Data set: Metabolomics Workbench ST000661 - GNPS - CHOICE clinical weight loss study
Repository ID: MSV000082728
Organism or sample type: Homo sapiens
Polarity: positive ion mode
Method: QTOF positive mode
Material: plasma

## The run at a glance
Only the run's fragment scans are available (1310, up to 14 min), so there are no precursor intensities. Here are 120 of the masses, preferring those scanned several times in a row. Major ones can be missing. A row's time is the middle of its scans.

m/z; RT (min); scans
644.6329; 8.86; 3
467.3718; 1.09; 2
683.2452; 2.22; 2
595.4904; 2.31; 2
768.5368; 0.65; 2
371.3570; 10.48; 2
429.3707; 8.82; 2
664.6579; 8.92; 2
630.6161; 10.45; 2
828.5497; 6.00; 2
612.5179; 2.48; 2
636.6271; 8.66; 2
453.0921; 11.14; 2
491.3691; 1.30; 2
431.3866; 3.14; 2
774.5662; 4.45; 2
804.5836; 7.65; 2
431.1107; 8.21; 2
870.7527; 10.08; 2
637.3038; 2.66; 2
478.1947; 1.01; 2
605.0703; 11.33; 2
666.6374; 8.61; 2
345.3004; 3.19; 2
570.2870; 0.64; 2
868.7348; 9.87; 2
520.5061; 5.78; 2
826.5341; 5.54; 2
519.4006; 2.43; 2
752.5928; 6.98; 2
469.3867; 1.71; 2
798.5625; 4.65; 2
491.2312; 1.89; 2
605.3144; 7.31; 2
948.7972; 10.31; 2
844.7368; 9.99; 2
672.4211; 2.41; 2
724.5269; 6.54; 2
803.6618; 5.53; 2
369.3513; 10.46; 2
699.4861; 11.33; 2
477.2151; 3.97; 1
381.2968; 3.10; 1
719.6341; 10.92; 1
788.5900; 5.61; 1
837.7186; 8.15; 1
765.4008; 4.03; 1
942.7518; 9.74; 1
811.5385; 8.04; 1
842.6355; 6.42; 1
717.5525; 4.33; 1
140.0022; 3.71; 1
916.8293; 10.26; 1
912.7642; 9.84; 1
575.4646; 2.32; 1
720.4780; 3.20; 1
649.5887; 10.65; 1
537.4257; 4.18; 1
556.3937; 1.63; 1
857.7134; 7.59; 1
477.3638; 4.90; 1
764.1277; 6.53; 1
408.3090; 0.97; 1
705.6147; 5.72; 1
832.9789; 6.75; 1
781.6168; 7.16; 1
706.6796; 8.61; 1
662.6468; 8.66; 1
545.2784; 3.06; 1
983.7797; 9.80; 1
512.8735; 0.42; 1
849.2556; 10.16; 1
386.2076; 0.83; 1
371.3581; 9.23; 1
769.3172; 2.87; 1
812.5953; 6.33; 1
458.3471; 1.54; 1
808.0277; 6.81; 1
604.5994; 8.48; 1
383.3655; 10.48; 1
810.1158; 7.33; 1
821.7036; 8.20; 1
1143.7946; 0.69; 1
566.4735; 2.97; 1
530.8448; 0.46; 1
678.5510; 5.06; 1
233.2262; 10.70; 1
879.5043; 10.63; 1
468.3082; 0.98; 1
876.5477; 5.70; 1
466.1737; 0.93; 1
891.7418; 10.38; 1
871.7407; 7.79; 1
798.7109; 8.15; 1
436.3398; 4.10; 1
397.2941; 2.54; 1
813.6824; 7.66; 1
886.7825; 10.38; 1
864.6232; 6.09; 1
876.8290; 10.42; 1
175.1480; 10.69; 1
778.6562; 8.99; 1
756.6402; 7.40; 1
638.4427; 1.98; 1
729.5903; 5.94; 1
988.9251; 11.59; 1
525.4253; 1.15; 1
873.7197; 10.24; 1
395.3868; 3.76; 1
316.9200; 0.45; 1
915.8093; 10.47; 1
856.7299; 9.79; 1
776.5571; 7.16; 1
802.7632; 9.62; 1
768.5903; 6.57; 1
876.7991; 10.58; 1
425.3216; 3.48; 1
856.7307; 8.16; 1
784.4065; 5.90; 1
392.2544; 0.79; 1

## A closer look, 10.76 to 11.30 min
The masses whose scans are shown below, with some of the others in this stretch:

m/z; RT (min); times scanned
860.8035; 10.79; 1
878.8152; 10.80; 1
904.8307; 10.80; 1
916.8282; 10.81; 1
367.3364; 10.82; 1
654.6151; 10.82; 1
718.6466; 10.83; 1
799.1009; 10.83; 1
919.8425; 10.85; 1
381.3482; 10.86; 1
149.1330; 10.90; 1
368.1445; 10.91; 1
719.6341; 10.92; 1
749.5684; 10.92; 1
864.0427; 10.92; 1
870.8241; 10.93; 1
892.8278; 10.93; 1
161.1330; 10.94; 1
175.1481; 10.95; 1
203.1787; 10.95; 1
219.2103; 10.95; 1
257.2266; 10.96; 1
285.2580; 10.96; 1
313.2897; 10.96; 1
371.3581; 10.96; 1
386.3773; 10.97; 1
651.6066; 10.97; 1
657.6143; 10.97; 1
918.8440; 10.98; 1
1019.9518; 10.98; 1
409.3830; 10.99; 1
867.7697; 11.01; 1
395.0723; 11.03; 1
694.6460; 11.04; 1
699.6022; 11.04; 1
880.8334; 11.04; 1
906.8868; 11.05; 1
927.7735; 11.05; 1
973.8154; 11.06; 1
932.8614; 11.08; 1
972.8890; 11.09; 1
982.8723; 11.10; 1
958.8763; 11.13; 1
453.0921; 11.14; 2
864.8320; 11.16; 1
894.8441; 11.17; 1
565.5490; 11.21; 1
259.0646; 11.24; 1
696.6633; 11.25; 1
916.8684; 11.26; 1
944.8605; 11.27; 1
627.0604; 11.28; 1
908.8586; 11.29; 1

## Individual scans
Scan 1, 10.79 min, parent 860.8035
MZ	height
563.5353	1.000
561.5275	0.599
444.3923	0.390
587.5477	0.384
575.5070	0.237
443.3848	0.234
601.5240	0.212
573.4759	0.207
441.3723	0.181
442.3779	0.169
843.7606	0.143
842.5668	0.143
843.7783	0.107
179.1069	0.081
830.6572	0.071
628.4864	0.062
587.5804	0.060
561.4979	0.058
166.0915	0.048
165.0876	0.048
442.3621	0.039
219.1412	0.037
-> The ion is C55H106NO5+.

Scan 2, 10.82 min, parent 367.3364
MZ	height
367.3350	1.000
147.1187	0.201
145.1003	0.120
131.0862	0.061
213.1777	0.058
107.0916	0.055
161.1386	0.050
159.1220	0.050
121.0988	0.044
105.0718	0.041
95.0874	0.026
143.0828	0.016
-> Tentative composition C27H43+. A better scan would help confirm this.

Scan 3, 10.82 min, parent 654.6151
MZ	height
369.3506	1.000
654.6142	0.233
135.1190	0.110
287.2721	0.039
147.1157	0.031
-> [M+NH4]+ of CE 17:1, C44H76O2 (rule-based lipid annotation).
Assigned peaks: 369.3506 C27H45+; 654.6142 precursor

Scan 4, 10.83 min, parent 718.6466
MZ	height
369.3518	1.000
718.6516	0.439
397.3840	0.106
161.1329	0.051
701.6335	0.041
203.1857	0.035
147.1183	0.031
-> CE 22:4, C49H80O2, [M+NH4]+; cholesteryl ester by its class-specific fragments.
Assigned peaks: 161.1329 C12H17+; 369.3518 C27H45+; 397.3840 C29H49+; 718.6516 precursor

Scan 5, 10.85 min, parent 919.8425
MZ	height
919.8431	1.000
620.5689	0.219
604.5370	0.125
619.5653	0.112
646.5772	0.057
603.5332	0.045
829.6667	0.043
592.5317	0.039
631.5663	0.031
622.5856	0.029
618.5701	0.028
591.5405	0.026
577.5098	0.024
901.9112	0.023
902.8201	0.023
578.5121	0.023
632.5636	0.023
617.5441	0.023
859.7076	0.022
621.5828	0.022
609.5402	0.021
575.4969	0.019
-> Tentative composition C57H111N2O6+. Another ion of the same compound would help confirm this.
Assigned peaks: 577.5098 C36H67NO4+•; 592.5317 C37H70NO4+; 621.5828 C40H77O4+; 631.5663 C41H75O4+; 632.5636 C40H74NO4+; 646.5772 C41H76NO4+; 902.8201 C57H108NO6+ (NH3 lost); 919.8431 precursor

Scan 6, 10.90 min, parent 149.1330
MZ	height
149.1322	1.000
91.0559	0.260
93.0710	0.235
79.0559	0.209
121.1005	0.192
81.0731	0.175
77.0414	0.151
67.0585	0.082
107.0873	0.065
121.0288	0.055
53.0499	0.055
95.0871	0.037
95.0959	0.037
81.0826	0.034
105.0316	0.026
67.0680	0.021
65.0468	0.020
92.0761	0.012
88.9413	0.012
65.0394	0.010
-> Neutral losses: C3H6 to 107.0873, C4H8 to 93.0710. Formula: undetermined. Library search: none.

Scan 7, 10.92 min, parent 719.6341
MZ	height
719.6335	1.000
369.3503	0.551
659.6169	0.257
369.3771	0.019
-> Tentative composition C49H83O3+. A better scan would help confirm this.

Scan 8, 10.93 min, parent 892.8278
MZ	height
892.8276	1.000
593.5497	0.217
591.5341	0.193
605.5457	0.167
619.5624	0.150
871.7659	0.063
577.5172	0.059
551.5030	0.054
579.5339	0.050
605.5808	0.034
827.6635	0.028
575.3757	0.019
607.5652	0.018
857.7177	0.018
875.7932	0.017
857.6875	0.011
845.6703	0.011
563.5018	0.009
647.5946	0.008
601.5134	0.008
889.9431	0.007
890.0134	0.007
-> Lipid: TG 53:1 (C56H106O6, [M+NH4]+).
Assigned peaks: 551.5030 C35H67O4+; 563.5018 C36H67O4+; 577.5172 C37H69O4+; 579.5339 C37H71O4+; 591.5341 C38H71O4+; 593.5497 C38H73O4+; 607.5652 C39H75O4+; 892.8276 precursor

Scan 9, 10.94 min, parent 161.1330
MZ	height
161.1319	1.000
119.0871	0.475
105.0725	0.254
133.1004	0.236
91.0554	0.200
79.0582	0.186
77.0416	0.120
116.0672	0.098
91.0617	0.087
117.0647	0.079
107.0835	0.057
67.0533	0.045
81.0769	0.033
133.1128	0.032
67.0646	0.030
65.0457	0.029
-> The ion is C12H17+. A better scan would help confirm this.

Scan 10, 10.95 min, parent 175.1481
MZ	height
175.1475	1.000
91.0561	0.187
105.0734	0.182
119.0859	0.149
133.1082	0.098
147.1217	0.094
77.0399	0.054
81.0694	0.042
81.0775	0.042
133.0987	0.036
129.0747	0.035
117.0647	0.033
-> The ion is C13H19+. A better scan would help confirm this.

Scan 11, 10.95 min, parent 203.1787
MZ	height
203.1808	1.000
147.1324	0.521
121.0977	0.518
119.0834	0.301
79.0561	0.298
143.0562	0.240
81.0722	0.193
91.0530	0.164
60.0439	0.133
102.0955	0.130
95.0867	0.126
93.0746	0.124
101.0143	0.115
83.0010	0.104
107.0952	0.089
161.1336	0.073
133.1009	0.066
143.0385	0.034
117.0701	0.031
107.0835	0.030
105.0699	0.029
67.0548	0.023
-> The ion is C15H23+. A better scan would help confirm this. Much of the strong signal is not assigned to this ion.

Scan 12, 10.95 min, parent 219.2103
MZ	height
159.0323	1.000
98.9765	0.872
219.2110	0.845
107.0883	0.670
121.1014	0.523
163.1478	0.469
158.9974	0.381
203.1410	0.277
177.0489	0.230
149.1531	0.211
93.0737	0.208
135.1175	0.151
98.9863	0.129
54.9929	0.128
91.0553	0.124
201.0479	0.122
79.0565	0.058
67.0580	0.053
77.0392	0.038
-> Tentative composition C16H27+. This spectrum alone may not be enough to confirm it. Much of the strong signal is not assigned to this ion.

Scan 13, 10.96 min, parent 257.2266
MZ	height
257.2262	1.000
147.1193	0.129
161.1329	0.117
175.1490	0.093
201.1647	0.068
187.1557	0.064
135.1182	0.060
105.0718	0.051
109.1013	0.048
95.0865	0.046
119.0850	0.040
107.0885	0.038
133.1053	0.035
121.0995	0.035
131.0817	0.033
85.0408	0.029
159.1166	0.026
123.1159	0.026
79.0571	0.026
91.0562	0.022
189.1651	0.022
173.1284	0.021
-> Tentative composition C19H29+. A better scan would help confirm this.

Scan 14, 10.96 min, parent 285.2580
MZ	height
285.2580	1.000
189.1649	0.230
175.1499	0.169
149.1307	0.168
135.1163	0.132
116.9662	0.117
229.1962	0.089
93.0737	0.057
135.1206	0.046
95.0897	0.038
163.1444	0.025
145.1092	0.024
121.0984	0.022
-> Tentative composition C21H33+. A better scan would help confirm this.

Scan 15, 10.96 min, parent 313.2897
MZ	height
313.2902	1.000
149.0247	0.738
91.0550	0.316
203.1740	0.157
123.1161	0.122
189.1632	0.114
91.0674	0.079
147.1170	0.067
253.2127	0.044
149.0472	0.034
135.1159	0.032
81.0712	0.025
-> By mass alone: 147.1170 C11H15+, 91.0550 C7H7+. Formula: undetermined. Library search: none.

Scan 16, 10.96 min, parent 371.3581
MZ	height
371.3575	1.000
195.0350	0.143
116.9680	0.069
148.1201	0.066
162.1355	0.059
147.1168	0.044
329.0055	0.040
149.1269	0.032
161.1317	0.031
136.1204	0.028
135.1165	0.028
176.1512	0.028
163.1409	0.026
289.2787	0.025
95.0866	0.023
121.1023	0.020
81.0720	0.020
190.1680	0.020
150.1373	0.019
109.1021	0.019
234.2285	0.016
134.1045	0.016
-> By mass alone: 147.1168 C11H15+, 135.1165 C10H15+, 109.1021 C8H13+. Formula: undetermined. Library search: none.

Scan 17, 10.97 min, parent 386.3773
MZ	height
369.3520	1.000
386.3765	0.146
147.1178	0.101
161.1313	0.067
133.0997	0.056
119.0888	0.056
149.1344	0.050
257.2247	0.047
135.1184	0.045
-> Tentative composition C27H48N+. Another ion of the same compound would help confirm this.
Assigned peaks: 147.1178 C11H15+; 369.3520 C27H45+ (NH3 lost); 386.3765 precursor

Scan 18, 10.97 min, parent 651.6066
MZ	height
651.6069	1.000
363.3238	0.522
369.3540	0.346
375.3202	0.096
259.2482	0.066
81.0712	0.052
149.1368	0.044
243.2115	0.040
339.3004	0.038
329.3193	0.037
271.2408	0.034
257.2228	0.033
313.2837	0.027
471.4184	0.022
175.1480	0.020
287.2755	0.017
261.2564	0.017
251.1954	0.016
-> The ion is C45H79O2+. A better scan would help confirm this.

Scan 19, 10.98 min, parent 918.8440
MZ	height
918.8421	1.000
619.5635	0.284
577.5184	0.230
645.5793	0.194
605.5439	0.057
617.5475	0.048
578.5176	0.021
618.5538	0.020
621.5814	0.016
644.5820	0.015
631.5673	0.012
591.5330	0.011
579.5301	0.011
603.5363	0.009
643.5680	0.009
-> Lipid: TG 55:2 (C58H108O6, [M+NH4]+).
Assigned peaks: 577.5184 C37H69O4+; 578.5176 C36H68NO4+; 591.5330 C38H71O4+; 621.5814 C40H77O4+; 631.5673 C41H75O4+; 644.5820 C38H78NO6+; 918.8421 precursor

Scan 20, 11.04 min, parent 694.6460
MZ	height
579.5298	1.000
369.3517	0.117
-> Tentative composition C47H84NO2+. A better scan would help confirm this. Much of the strong signal is not assigned to this ion.

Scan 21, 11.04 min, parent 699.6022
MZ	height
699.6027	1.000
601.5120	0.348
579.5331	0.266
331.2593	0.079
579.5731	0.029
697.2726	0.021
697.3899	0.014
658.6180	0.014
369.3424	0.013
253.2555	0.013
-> Reads as inorganic or metal-containing ion.

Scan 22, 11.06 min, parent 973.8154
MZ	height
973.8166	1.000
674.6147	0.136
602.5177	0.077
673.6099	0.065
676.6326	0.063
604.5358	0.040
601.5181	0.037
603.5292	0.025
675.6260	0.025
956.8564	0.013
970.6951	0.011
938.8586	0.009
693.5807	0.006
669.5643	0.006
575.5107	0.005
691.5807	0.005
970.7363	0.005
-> The ion is C62H110NaO6+. Another ion of the same compound would help confirm this.

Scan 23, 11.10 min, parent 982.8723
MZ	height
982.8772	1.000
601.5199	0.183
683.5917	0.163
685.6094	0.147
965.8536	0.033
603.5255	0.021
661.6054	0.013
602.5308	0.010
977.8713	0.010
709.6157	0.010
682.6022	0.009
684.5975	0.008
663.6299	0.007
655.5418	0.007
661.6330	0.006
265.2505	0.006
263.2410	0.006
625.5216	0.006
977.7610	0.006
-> Tentative composition C63H116NO6+. A better scan would help confirm this.

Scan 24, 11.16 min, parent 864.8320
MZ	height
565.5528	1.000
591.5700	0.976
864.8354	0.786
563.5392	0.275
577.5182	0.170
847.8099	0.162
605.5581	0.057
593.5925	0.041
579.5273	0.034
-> Tentative composition C55H110NO5+. A better scan would help confirm this.
Assigned peaks: 563.5392 C37H71O3+; 591.5700 C39H75O3+; 847.8099 C55H107O5+ (NH3 lost); 864.8354 precursor

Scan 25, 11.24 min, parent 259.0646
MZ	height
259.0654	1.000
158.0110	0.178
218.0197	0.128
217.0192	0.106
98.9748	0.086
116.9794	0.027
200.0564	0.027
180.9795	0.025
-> Probably not a sample metabolite as such: iron adduct ion, FeC13H17NO+.

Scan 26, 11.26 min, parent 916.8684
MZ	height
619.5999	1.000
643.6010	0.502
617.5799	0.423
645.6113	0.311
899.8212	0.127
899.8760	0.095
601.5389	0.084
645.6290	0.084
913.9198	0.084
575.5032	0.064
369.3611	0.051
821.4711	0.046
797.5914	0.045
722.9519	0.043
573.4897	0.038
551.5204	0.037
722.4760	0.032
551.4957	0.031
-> Formula: undetermined. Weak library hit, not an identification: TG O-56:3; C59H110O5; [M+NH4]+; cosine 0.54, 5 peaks.

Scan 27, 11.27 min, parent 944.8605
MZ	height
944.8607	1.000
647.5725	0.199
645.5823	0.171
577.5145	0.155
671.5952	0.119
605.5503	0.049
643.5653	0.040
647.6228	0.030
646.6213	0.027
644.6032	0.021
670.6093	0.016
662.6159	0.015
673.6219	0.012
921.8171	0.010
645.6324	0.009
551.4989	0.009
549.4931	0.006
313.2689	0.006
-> triacylglycerol; TG 57:3; C60H110O6; [M+NH4]+. Only the total of carbons and double bonds is known.
Assigned peaks: 605.5503 C39H73O4+; 643.5653 C42H75O4+; 645.5823 C42H77O4+; 671.5952 C44H79O4+; 944.8607 precursor

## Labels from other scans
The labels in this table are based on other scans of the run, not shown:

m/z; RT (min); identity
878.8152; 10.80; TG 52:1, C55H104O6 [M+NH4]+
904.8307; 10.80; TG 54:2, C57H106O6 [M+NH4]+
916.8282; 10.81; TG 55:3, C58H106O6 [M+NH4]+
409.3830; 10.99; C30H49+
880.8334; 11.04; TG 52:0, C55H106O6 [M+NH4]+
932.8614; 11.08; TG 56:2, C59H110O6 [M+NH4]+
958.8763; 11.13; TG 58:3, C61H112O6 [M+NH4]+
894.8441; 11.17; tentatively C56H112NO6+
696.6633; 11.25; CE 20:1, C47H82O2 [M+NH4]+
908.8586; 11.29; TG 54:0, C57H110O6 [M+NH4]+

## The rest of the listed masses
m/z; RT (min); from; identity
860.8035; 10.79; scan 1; probably C55H106NO5+
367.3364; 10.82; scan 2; tentatively C27H43+
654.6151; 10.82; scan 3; CE 17:1, C44H76O2 [M+NH4]+
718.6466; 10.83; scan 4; CE 22:4, C49H80O2 [M+NH4]+
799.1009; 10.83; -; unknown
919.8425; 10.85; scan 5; tentatively C57H111N2O6+
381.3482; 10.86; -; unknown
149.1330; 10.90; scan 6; unknown
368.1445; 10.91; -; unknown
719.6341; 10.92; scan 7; tentatively C49H83O3+
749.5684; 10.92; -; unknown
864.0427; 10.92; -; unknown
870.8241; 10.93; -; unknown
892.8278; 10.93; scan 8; TG 53:1, C56H106O6 [M+NH4]+
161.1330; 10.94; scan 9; probably C12H17+
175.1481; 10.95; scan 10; probably C13H19+
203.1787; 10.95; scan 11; probably C15H23+ (the spectrum may be mixed)
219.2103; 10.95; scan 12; tentatively C16H27+ (the spectrum may be mixed)
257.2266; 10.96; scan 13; tentatively C19H29+
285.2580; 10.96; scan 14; tentatively C21H33+
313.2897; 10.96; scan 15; unknown
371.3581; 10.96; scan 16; unknown
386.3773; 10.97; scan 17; tentatively C27H48N+
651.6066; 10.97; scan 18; probably C45H79O2+
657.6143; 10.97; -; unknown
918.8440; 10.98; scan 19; TG 55:2, C58H108O6 [M+NH4]+
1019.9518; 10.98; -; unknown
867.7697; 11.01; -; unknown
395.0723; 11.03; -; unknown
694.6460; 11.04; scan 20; tentatively C47H84NO2+ (the spectrum may be mixed)
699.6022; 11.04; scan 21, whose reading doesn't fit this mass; unknown
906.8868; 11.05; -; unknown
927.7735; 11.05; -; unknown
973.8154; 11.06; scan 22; probably C62H110NaO6+
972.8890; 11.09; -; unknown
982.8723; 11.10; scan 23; tentatively C63H116NO6+
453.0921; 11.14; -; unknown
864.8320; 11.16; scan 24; tentatively C55H110NO5+
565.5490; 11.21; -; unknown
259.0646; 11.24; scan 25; probably an iron adduct ion
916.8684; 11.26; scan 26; unknown
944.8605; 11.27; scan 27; TG 57:3, C60H110O6 [M+NH4]+
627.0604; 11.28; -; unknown